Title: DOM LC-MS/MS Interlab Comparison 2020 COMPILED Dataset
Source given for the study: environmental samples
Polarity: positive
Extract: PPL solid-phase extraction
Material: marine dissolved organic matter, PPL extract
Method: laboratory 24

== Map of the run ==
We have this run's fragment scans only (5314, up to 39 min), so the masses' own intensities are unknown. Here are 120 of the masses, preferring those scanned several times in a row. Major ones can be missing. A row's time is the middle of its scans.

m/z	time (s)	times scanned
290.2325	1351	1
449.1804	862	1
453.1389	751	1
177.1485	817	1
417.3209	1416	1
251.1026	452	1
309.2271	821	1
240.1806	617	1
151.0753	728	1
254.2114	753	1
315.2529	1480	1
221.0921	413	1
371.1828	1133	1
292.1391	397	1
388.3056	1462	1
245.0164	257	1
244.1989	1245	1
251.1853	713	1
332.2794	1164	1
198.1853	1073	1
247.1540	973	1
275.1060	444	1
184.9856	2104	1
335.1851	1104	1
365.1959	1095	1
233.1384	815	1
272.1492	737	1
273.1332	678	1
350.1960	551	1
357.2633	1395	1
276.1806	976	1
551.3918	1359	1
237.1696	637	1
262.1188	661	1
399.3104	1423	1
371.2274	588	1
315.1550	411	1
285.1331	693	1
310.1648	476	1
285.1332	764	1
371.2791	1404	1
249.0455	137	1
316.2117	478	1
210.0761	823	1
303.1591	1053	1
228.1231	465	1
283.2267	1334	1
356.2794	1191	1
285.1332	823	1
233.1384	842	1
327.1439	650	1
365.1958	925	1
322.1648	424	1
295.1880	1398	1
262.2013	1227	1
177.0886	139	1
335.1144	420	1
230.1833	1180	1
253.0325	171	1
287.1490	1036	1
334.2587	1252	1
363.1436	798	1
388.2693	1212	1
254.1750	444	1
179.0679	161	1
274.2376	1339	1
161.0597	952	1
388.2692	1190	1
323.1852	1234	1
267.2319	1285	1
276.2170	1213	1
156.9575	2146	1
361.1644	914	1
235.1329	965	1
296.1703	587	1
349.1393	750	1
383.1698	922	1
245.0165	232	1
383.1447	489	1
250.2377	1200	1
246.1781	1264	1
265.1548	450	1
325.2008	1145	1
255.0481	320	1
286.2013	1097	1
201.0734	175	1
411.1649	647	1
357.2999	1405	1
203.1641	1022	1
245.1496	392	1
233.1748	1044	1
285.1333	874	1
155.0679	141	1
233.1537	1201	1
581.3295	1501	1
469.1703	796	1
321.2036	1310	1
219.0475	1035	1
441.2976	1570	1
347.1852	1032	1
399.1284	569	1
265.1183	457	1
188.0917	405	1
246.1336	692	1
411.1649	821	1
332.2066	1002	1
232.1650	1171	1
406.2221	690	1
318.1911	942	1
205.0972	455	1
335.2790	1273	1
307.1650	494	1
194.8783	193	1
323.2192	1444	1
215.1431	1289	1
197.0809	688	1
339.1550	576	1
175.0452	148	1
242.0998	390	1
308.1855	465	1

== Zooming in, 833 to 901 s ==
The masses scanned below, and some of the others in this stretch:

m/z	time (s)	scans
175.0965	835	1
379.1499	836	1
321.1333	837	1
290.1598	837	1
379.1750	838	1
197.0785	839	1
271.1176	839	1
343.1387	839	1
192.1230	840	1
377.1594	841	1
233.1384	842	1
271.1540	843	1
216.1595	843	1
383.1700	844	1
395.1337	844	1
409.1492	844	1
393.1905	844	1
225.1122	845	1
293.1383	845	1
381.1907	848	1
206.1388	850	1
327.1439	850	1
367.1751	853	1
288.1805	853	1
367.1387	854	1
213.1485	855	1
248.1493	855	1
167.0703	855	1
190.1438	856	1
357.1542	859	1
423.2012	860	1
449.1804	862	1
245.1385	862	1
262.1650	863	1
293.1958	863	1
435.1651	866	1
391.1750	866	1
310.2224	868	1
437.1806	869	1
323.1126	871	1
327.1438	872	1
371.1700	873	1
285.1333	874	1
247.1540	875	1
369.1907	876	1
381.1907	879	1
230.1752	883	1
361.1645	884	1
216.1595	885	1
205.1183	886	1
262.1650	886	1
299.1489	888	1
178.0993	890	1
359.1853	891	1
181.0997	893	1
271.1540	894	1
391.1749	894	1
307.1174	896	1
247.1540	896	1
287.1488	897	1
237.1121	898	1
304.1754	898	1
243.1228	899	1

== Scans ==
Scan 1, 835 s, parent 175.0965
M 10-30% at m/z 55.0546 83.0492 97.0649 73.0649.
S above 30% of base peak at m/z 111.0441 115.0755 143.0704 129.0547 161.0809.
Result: Likely Dimethyl adipate, COC(=O)CCCCC(=O)OC (C8H14O4, [M+H]+). Confidence 0.76. Class: Fatty Acyls.
Peak formulas, by exact mass:
161.0809 C7H13O4+ (loss of CH2)
143.0704 C7H11O3+ (loss of CH4O)
129.0547 C6H9O3+ (loss of C2H6O)
115.0755 C6H11O2+ (loss of C2H4O2)
111.0441 C6H7O2+
97.0649 C6H9O+ (loss of C2H6O3)
83.0492 C5H7O+ (loss of C3H8O3)
73.0649 C4H9O+ (loss of C4H6O3)
55.0546 C4H7+ (loss of C4H8O4)
Ranked candidates for C8H14O4 [M+H]+:
Dimethyl adipate, COC(=O)CCCCC(=O)OC (0.76)
other (0.24)

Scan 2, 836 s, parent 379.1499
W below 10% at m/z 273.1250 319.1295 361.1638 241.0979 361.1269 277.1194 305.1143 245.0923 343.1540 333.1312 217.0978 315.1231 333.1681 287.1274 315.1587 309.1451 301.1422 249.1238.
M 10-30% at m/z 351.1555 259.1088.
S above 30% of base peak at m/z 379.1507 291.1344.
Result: Tentative composition C18H23N2O7+. Confidence 0.89.
Peak formulas, by exact mass:
379.1507 C18H23N2O7+ (precursor)
351.1555 C17H23N2O6+ (loss of CO)
319.1295 C16H19N2O5+ (loss of C2H4O2)
309.1451 C15H21N2O5+ (loss of C3H2O2)
305.1143 C15H17N2O5+ (loss of C3H6O2)
291.1344 C15H19N2O4+ (loss of C3H4O3)
287.1274 C17H19O4+ (loss of CH4N2O3)
277.1194 C14H17N2O4+ (loss of C4H6O3)
259.1088 C14H15N2O3+ (loss of C4H8O4)
249.1238 C13H17N2O3+ (loss of C5H6O4)
245.0923 C13H13N2O3+ (loss of C5H10O4)
241.0979 C14H13N2O2+ (loss of C4H10O5)
217.0978 C12H13N2O2+ (loss of C6H10O5)

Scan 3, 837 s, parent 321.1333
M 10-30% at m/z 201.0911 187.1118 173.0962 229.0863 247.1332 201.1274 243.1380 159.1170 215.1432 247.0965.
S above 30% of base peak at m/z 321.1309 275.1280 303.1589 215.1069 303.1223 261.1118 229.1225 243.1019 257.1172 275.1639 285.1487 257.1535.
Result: Neutral losses: H2O to 303.1223, CH2O2 to 275.1280, C2H4O2 to 261.1118, CH2O2 + H2O to 257.1172. Low-mass fragments fit 159.1170 C12H15+.

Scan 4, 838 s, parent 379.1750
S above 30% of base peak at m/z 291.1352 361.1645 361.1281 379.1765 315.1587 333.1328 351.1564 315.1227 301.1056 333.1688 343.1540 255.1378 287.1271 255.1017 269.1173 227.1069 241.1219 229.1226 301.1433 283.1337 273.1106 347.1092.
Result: C20H27O7+; most likely C20H26O7 as [M+H]+. No structure assigned. Confidence 0.92.
Peak formulas, by exact mass:
379.1765 C20H27O7+ (precursor)
361.1645 C20H25O6+ (loss of H2O)
343.1540 C20H23O5+ (loss of 2 H2O)
333.1328 C18H21O6+ (loss of C2H6O)
315.1587 C19H23O4+ (loss of CH2O2 + H2O)
315.1227 C18H19O5+
301.1433 C18H21O4+ (loss of C2H6O3)
287.1271 C17H19O4+ (loss of C3H8O3)
283.1337 C18H19O3+
269.1173 C17H17O3+
255.1378 C17H19O2+ (loss of C3H8O5)
241.1219 C16H17O2+ (loss of C4H10O5)
229.1226 C15H17O2+ (loss of C5H10O5)
227.1069 C15H15O2+ (loss of C5H12O5)

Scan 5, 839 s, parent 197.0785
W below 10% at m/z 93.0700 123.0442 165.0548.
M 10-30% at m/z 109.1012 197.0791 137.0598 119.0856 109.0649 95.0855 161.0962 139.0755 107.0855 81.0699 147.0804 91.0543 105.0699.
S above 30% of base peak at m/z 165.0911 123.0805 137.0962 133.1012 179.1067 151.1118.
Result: Comes out with scan 1, and the two masses fit one molecule, C8H14O4, as [M+H]+ there and [M+Na]+ here. So this ion is probably C8H14NaO4+.

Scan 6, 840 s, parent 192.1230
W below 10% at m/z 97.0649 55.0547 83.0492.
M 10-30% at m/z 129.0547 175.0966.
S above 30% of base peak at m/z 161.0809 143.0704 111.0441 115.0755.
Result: Likely Dimethyl adipate, COC(=O)CCCCC(=O)OC (C8H14O4, [M+NH4]+). Confidence 0.78.
Peak formulas, by exact mass:
175.0966 C8H15O4+ (loss of NH3)
161.0809 C7H13O4+ (loss of CH5N)
143.0704 C7H11O3+
129.0547 C6H9O3+
115.0755 C6H11O2+ (loss of C2H7NO2)
111.0441 C6H7O2+
97.0649 C6H9O+
55.0547 C4H7+ (loss of C4H11NO4)
Ranked candidates for C8H14O4 [M+NH4]+:
Dimethyl adipate, COC(=O)CCCCC(=O)OC (0.78)
other (0.22)

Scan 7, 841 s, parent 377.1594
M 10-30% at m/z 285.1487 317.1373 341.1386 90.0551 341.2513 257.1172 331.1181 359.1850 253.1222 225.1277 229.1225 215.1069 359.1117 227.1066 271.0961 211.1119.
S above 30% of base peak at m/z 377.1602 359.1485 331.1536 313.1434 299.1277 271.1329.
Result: C20H25O7+; most likely C20H24O7 as [M+H]+. No structure assigned. Confidence 0.78.
Peak formulas, by exact mass:
377.1602 C20H25O7+ (precursor)
359.1485 C20H23O6+ (loss of H2O)
341.1386 C20H21O5+ (loss of 2 H2O)
331.1536 C19H23O5+ (loss of CH2O2)
331.1181 C18H19O6+ (loss of C2H6O)
313.1434 C19H21O4+ (loss of CH2O2 + H2O)
299.1277 C18H19O4+ (loss of C2H6O3)
285.1487 C18H21O3+ (loss of C2H4O4)
271.1329 C17H19O3+ (loss of C3H6O4)
271.0961 C16H15O4+ (loss of C4H10O3)
257.1172 C16H17O3+ (loss of C4H8O4)
253.1222 C17H17O2+ (loss of C3H8O5)
229.1225 C15H17O2+ (loss of C5H8O5)
227.1066 C15H15O2+ (loss of C5H10O5)
225.1277 C16H17O+ (loss of C4H8O6)
215.1069 C14H15O2+ (loss of C6H10O5)
211.1119 C15H15O+ (loss of C5H10O6)

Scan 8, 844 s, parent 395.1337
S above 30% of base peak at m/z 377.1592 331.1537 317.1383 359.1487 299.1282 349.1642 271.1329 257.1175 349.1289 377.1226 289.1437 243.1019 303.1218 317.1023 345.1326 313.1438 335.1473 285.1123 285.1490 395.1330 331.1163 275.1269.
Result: C19H23O9+; most likely C19H22O9 as [M+H]+. No structure assigned. Confidence 0.92.
Peak formulas, by exact mass:
395.1330 C19H23O9+ (precursor)
377.1226 C19H21O8+ (loss of H2O)
349.1289 C18H21O7+ (loss of CH2O2)
317.1383 C18H21O5+ (loss of CH2O4)
317.1023 C17H17O6+ (loss of C2H6O3)
299.1282 C18H19O4+ (loss of CH4O5)
289.1437 C17H21O4+ (loss of C2H2O5)
285.1123 C17H17O4+ (loss of C2H6O5)
271.1329 C17H19O3+ (loss of C2H4O6)
257.1175 C16H17O3+ (loss of C3H6O6)
243.1019 C15H15O3+ (loss of C4H8O6)

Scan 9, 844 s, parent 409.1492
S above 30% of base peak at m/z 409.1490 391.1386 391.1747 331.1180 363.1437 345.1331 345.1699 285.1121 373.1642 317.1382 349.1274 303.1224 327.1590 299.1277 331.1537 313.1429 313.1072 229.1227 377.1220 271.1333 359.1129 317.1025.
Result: C20H25O9+; most likely C20H24O9 as [M+H]+. No structure assigned. Confidence 0.87.
Peak formulas, by exact mass:
409.1490 C20H25O9+ (precursor)
391.1386 C20H23O8+ (loss of H2O)
363.1437 C19H23O7+ (loss of CH2O2)
359.1129 C19H19O7+
349.1274 C18H21O7+ (loss of C2H4O2)
345.1331 C19H21O6+ (loss of CH2O2 + H2O)
331.1537 C19H23O5+ (loss of CH2O4)
331.1180 C18H19O6+ (loss of C2H6O3)
317.1382 C18H21O5+ (loss of C2H4O4)
317.1025 C17H17O6+ (loss of C3H8O3)
313.1429 C19H21O4+ (loss of CH4O5)
313.1072 C18H17O5+
303.1224 C17H19O5+ (loss of C3H6O4)
299.1277 C18H19O4+ (loss of C2H6O5)
285.1121 C17H17O4+ (loss of C3H8O5)
271.1333 C17H19O3+ (loss of C3H6O6)
229.1227 C15H17O2+ (loss of C5H8O7)

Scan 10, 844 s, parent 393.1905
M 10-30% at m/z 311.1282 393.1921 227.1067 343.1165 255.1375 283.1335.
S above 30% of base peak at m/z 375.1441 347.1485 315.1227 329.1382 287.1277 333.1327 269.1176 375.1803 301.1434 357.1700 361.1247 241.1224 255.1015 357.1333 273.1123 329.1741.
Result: Ion formula C21H29O7+; adduct and structure open. Confidence 0.98.
Peak formulas, by exact mass:
393.1921 C21H29O7+ (precursor)
375.1803 C21H27O6+ (loss of H2O)
357.1700 C21H25O5+ (loss of 2 H2O)
347.1485 C19H23O6+ (loss of C2H6O)
333.1327 C18H21O6+ (loss of C3H8O)
329.1741 C20H25O4+ (loss of CH2O2 + H2O)
329.1382 C19H21O5+
315.1227 C18H19O5+
311.1282 C19H19O4+
301.1434 C18H21O4+ (loss of C3H8O3)
287.1277 C17H19O4+ (loss of C4H10O3)
283.1335 C18H19O3+
273.1123 C16H17O4+ (loss of C5H12O3)
255.1375 C17H19O2+ (loss of C4H10O5)
241.1224 C16H17O2+ (loss of C5H12O5)
227.1067 C15H15O2+ (loss of C6H14O5)

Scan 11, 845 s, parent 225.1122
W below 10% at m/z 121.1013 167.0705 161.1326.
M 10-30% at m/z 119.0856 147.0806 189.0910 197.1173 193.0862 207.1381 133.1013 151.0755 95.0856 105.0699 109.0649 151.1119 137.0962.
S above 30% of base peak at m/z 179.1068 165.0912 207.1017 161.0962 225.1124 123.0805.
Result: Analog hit: Hydroxyphenyllactic acid | O=C(O)C(O)Cc1ccc(O)cc1 | [M+H]+ | delta +42.0470 | +C3H6. Ion C12H17O4+, neutral C12H16O4. The scaffold is a hypothesis.
Peak formulas, by exact mass:
225.1124 C12H17O4+ (precursor)
207.1017 C12H15O3+ (loss of H2O)
189.0910 C12H13O2+ (loss of 2 H2O)
179.1068 C11H15O2+ (loss of CH2O2)
165.0912 C10H13O2+ (loss of C2H4O2)
161.0962 C11H13O+ (loss of CH2O2 + H2O)
151.1119 C10H15O+ (loss of C2H2O3)
147.0806 C10H11O+ (loss of C2H6O3)
137.0962 C9H13O+ (loss of C3H4O3)
133.1013 C10H13+ (loss of C2H4O4)
123.0805 C8H11O+ (loss of C4H6O3)
121.1013 C9H13+ (loss of C3H4O4)
109.0649 C7H9O+ (loss of C5H8O3)
95.0856 C7H11+ (loss of C5H6O4)

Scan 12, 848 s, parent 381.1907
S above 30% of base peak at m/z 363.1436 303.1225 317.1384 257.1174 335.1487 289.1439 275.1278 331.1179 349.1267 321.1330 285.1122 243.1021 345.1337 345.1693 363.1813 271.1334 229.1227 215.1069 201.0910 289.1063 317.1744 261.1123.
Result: C20H29O7+; most likely C20H28O7 as [M+H]+. No structure assigned. Confidence 0.94.
Peak formulas, by exact mass:
363.1813 C20H27O6+ (loss of H2O)
345.1693 C20H25O5+ (loss of 2 H2O)
335.1487 C18H23O6+ (loss of C2H6O)
321.1330 C17H21O6+ (loss of C3H8O)
317.1744 C19H25O4+ (loss of CH2O2 + H2O)
317.1384 C18H21O5+
303.1225 C17H19O5+
289.1439 C17H21O4+ (loss of C3H8O3)
285.1122 C17H17O4+
275.1278 C16H19O4+ (loss of C4H10O3)
271.1334 C17H19O3+
261.1123 C15H17O4+ (loss of C5H12O3)
229.1227 C15H17O2+ (loss of C5H12O5)
215.1069 C14H15O2+ (loss of C6H14O5)
201.0910 C13H13O2+ (loss of C7H16O5)

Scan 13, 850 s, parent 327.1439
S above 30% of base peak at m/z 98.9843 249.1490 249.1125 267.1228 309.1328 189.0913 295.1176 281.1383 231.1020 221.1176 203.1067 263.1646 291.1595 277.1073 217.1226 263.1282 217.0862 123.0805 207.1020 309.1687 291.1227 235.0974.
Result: C16H23O7+; most likely C16H22O7 as [M+H]+. No structure assigned. Confidence 0.84.
Peak formulas, by exact mass:
309.1328 C16H21O6+ (loss of H2O)
295.1176 C15H19O6+ (loss of CH4O)
291.1227 C16H19O5+ (loss of 2 H2O)
281.1383 C15H21O5+ (loss of CH2O2)
277.1073 C15H17O5+
267.1228 C14H19O5+ (loss of C2H4O2)
263.1282 C15H19O4+ (loss of CH2O2 + H2O)
249.1490 C15H21O3+ (loss of CH2O4)
249.1125 C14H17O4+ (loss of C2H6O3)
235.0974 C13H15O4+ (loss of C3H8O3)
231.1020 C14H15O3+
221.1176 C13H17O3+ (loss of C3H6O4)
217.1226 C14H17O2+ (loss of C2H6O5)
217.0862 C13H13O3+
207.1020 C12H15O3+ (loss of C4H8O4)
203.1067 C13H15O2+ (loss of C3H8O5)
189.0913 C12H13O2+ (loss of C4H10O5)
123.0805 C8H11O+

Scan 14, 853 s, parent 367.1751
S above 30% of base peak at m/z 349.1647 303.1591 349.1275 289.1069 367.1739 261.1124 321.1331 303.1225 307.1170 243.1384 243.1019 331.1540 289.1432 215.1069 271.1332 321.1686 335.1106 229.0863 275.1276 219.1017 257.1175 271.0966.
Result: C19H27O7+; most likely C19H26O7 as [M+H]+. No structure assigned. Confidence 0.87.
Peak formulas, by exact mass:
367.1739 C19H27O7+ (precursor)
349.1647 C19H25O6+ (loss of H2O)
331.1540 C19H23O5+ (loss of 2 H2O)
321.1331 C17H21O6+ (loss of C2H6O)
307.1170 C16H19O6+ (loss of C3H8O)
303.1591 C18H23O4+ (loss of CH2O2 + H2O)
303.1225 C17H19O5+
289.1432 C17H21O4+ (loss of C2H6O3)
289.1069 C16H17O5+
275.1276 C16H19O4+ (loss of C3H8O3)
271.1332 C17H19O3+
271.0966 C16H15O4+
261.1124 C15H17O4+ (loss of C4H10O3)
257.1175 C16H17O3+
243.1384 C16H19O2+ (loss of C3H8O5)
219.1017 C13H15O3+ (loss of C6H12O4)
215.1069 C14H15O2+ (loss of C5H12O5)

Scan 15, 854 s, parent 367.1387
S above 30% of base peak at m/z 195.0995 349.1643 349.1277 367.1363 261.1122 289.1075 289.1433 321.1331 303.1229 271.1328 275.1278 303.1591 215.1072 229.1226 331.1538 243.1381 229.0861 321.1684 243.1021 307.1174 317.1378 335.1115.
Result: Neutral losses: H2O to 349.1277, CH2O2 to 321.1331, C2H4O2 to 307.1174, CH2O2 + H2O to 303.1229.

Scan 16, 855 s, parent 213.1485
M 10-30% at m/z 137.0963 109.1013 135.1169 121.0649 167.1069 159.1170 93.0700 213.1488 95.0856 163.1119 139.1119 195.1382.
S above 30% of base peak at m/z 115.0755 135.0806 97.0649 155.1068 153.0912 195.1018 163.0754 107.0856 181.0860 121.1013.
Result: C12H21O3+; most likely C12H20O3 as [M+H]+. No structure assigned. Confidence 0.90.
Peak formulas, by exact mass:
213.1488 C12H21O3+ (precursor)
195.1382 C12H19O2+ (loss of H2O)
167.1069 C10H15O2+ (loss of C2H6O)
163.1119 C11H15O+
159.1170 C12H15+ (loss of 3 H2O)
155.1068 C9H15O2+ (loss of C3H6O)
153.0912 C9H13O2+ (loss of C3H8O)
139.1119 C9H15O+ (loss of C3H6O2)
137.0963 C9H13O+ (loss of C3H8O2)
135.1169 C10H15+ (loss of C2H6O3)
135.0806 C9H11O+
121.1013 C9H13+ (loss of C3H8O3)
115.0755 C6H11O2+ (loss of C6H10O)
109.1013 C8H13+ (loss of C4H8O3)
107.0856 C8H11+ (loss of C4H10O3)
97.0649 C6H9O+ (loss of C6H12O2)
95.0856 C7H11+ (loss of C5H10O3)
93.0700 C7H9+ (loss of C5H12O3)

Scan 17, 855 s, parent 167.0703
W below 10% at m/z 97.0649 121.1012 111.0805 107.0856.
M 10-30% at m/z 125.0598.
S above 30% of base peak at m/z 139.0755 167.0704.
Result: Ion formula C9H11O3+; adduct and structure open. This scan alone may not settle the call. Confidence 0.98.
Peak formulas, by exact mass:
167.0704 C9H11O3+ (precursor)
139.0755 C8H11O2+ (loss of CO)
125.0598 C7H9O2+ (loss of C2H2O)
97.0649 C6H9O+ (loss of C3H2O2)

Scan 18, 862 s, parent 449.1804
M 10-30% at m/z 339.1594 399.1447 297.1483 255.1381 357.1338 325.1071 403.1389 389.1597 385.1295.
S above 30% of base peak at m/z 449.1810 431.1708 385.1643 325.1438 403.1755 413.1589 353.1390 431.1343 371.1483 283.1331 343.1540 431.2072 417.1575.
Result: Ion formula C23H29O9+; adduct and structure open. Confidence 0.99.
Peak formulas, by exact mass:
449.1810 C23H29O9+ (precursor)
431.1708 C23H27O8+ (loss of H2O)
413.1589 C23H25O7+ (loss of 2 H2O)
403.1755 C22H27O7+ (loss of CH2O2)
403.1389 C21H23O8+ (loss of C2H6O)
399.1447 C22H23O7+
389.1597 C21H25O7+ (loss of C2H4O2)
385.1643 C22H25O6+ (loss of CH2O2 + H2O)
385.1295 C21H21O7+
371.1483 C21H23O6+ (loss of C2H6O3)
357.1338 C20H21O6+ (loss of C3H8O3)
353.1390 C21H21O5+
343.1540 C20H23O5+ (loss of C3H6O4)
339.1594 C21H23O4+ (loss of C2H6O5)
325.1438 C20H21O4+ (loss of C3H8O5)
297.1483 C19H21O3+ (loss of C4H8O6)
283.1331 C18H19O3+ (loss of C5H10O6)
255.1381 C17H19O2+ (loss of C6H10O7)

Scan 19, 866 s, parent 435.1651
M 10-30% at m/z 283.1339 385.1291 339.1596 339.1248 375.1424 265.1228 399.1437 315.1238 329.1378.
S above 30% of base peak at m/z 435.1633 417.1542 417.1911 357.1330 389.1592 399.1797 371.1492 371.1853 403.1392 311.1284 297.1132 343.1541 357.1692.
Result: Ion formula C22H27O9+; adduct and structure open. Confidence 0.99.
Peak formulas, by exact mass:
435.1633 C22H27O9+ (precursor)
417.1542 C22H25O8+ (loss of H2O)
403.1392 C21H23O8+ (loss of CH4O)
399.1437 C22H23O7+ (loss of 2 H2O)
389.1592 C21H25O7+ (loss of CH2O2)
385.1291 C21H21O7+
371.1492 C21H23O6+ (loss of CH2O2 + H2O)
357.1692 C21H25O5+ (loss of CH2O4)
357.1330 C20H21O6+ (loss of C2H6O3)
343.1541 C20H23O5+ (loss of C2H4O4)
339.1596 C21H23O4+ (loss of CH4O5)
329.1378 C19H21O5+ (loss of C3H6O4)
315.1238 C18H19O5+ (loss of C4H8O4)
311.1284 C19H19O4+ (loss of C3H8O5)
297.1132 C18H17O4+ (loss of C4H10O5)
283.1339 C18H19O3+ (loss of C4H8O6)
265.1228 C18H17O2+ (loss of C4H10O7)

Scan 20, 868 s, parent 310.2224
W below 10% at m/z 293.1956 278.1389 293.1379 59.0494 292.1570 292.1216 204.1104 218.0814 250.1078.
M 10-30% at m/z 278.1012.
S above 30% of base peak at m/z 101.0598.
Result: C14H32NO6+; most likely C14H28O6 as [M+NH4]+. No structure assigned. Confidence 0.99.
Peak formulas, by exact mass:
293.1956 C14H29O6+ (loss of NH3)
101.0598 C5H9O2+
59.0494 C3H7O+

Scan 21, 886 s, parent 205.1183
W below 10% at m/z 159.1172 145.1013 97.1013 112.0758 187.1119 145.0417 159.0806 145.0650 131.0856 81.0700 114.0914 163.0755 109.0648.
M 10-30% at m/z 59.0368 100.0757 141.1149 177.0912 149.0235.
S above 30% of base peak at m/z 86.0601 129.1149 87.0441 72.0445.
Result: C8H17N2O4+; most likely C8H16N2O4 as [M+H]+. No structure assigned. Confidence 0.93.
Peak formulas, by exact mass:
114.0914 C6H12NO+ (loss of C2H5NO3)
112.0758 C6H10NO+ (loss of C2H7NO3)
109.0648 C7H9O+
100.0757 C5H10NO+ (loss of C3H7NO3)
97.1013 C7H13+ (loss of CH4N2O4)
87.0441 C4H7O2+ (loss of C4H10N2O2)
86.0601 C4H8NO+ (loss of C4H9NO3)
81.0700 C6H9+ (loss of C2H8N2O4)
72.0445 C3H6NO+ (loss of C5H11NO3)
Ranked candidates for C8H16N2O4 [M+H]+:
(8-amino-8-oxooctyl) nitrate, NC(=O)CCCCCCCO[N+](=O)[O-] (0.37)
other (0.63)

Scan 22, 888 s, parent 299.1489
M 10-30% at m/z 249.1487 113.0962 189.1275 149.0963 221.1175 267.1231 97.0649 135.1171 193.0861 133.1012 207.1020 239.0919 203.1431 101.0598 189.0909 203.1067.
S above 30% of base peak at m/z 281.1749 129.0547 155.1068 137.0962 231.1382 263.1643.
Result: Tentative composition C15H23O6+. Confidence 0.52.
Peak formulas, by exact mass:
267.1231 C14H19O5+ (loss of CH4O)
239.0919 C12H15O5+ (loss of C3H8O)
221.1175 C13H17O3+ (loss of C2H6O3)
207.1020 C12H15O3+ (loss of C3H8O3)
203.1431 C14H19O+ (loss of CH4O5)
203.1067 C13H15O2+
193.0861 C11H13O3+ (loss of C4H10O3)
189.1275 C13H17O+ (loss of C2H6O5)
189.0909 C12H13O2+
155.1068 C9H15O2+ (loss of C6H8O4)
149.0963 C10H13O+ (loss of C5H10O5)
137.0962 C9H13O+ (loss of C6H10O5)
135.1171 C10H15+ (loss of C5H8O6)
133.1012 C10H13+ (loss of C5H10O6)
129.0547 C6H9O3+ (loss of C9H14O3)
113.0962 C7H13O+ (loss of C8H10O5)
101.0598 C5H9O2+ (loss of C10H14O4)
97.0649 C6H9O+

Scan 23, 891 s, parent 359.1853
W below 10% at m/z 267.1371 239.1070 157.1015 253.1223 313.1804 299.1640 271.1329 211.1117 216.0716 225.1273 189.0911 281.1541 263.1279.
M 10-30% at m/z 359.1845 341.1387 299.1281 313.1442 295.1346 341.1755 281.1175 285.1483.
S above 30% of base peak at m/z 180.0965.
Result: Ion formula C21H27O5+; adduct and structure open.

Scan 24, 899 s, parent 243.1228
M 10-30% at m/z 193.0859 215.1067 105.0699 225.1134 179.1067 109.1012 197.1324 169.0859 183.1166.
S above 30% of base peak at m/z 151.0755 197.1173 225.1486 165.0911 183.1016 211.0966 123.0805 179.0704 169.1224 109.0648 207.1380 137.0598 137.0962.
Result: C12H19O5+; most likely C12H18O5 as [M+H]+. No structure assigned. Confidence 0.86.
Peak formulas, by exact mass:
211.0966 C11H15O4+ (loss of CH4O)
197.1173 C11H17O3+ (loss of CH2O2)
193.0859 C11H13O3+
183.1016 C10H15O3+ (loss of C2H4O2)
179.1067 C11H15O2+ (loss of CH2O2 + H2O)
179.0704 C10H11O3+
169.1224 C10H17O2+ (loss of C2H2O3)
169.0859 C9H13O3+ (loss of C3H6O2)
165.0911 C10H13O2+ (loss of C2H6O3)
151.0755 C9H11O2+ (loss of C3H8O3)
137.0962 C9H13O+ (loss of C3H6O4)
137.0598 C8H9O2+ (loss of C4H10O3)
123.0805 C8H11O+ (loss of C4H8O4)
109.1012 C8H13+ (loss of C4H6O5)
109.0648 C7H9O+ (loss of C5H10O4)
105.0699 C8H9+ (loss of C4H10O5)

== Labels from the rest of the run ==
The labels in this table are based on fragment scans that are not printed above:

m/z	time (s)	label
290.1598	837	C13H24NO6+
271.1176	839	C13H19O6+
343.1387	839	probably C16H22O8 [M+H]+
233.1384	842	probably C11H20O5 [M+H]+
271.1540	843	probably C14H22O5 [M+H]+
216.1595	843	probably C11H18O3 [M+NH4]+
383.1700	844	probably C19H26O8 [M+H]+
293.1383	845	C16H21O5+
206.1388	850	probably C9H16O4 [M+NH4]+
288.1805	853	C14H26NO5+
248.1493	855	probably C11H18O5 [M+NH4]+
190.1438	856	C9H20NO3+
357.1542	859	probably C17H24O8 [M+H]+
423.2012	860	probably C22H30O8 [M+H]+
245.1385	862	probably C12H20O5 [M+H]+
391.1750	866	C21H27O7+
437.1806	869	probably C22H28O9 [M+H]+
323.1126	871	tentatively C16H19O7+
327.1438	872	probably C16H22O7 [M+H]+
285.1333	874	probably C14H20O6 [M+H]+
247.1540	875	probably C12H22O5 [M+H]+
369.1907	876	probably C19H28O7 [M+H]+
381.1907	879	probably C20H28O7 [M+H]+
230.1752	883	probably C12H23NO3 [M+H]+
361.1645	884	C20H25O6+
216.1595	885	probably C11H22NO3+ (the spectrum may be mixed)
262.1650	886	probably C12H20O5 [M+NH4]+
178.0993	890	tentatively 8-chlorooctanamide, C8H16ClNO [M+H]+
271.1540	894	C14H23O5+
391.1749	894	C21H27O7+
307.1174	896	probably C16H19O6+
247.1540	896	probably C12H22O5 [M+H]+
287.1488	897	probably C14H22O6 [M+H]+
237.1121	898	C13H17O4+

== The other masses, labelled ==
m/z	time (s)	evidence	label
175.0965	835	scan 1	likely Dimethyl adipate, C8H14O4 [M+H]+, usually a lab contaminant
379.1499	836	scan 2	tentatively C18H23N2O7+
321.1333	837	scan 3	unknown
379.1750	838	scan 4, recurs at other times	probably C20H26O7 [M+H]+ (perhaps background, or a peak's tail)
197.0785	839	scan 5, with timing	probably [M+Na]+ of the molecule that gives 175.0965 (likely Dimethyl adipate), usually a lab contaminant
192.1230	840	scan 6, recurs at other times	likely Dimethyl adipate, C8H14O4 [M+NH4]+, usually a lab contaminant (perhaps background, or a peak's tail)
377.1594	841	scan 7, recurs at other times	probably C20H24O7 [M+H]+ (perhaps background, or a peak's tail)
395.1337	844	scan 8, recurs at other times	probably C19H22O9 [M+H]+ (perhaps background, or a peak's tail)
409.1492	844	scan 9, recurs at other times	probably C20H24O9 [M+H]+ (perhaps background, or a peak's tail)
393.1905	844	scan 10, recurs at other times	C21H29O7+ (perhaps background, or a peak's tail)
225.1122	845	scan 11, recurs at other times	probably C12H16O4 [M+H]+ (perhaps background, or a peak's tail)
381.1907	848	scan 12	probably C20H28O7 [M+H]+
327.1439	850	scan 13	probably C16H22O7 [M+H]+
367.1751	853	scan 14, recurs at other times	probably C19H26O7 [M+H]+ (perhaps background, or a peak's tail)
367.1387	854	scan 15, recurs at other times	unknown (perhaps background, or a peak's tail)
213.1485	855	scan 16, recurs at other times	probably C12H20O3 [M+H]+ (perhaps background, or a peak's tail)
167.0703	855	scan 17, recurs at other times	probably C9H11O3+ (perhaps background, or a peak's tail)
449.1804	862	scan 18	C23H29O9+
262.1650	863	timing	probably [M+NH4]+ of the molecule that gives 245.1385 (C12H20O5)
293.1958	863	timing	probably [M+H]+ of the molecule that gives 310.2224 (C14H28O6)
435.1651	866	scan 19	C22H27O9+
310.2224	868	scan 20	probably C14H28O6 [M+NH4]+
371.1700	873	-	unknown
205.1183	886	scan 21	probably C8H16N2O4 [M+H]+
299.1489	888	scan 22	tentatively C15H23O6+
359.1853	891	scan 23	probably C21H27O5+
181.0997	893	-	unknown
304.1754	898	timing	probably [M+NH4]+ of the molecule that gives 287.1488 (C14H22O6)
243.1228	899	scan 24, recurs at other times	probably C12H18O5 [M+H]+ (perhaps background, or a peak's tail)

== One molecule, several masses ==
- At 835 s, 2 masses probably come from one molecule, likely Dimethyl adipate (C8H14O4), usually a lab contaminant: 175.0965 [M+H]+ and 197.0785 [M+Na]+.
- At 862 s, 2 masses probably come from one molecule, C12H20O5: 245.1385 [M+H]+ and 262.1650 [M+NH4]+.
- At 868 s, 2 masses probably come from one molecule, C14H28O6: 310.2224 [M+NH4]+ and 293.1958 [M+H]+.
- At 897 s, 2 masses probably come from one molecule, C14H22O6: 287.1488 [M+H]+ and 304.1754 [M+NH4]+.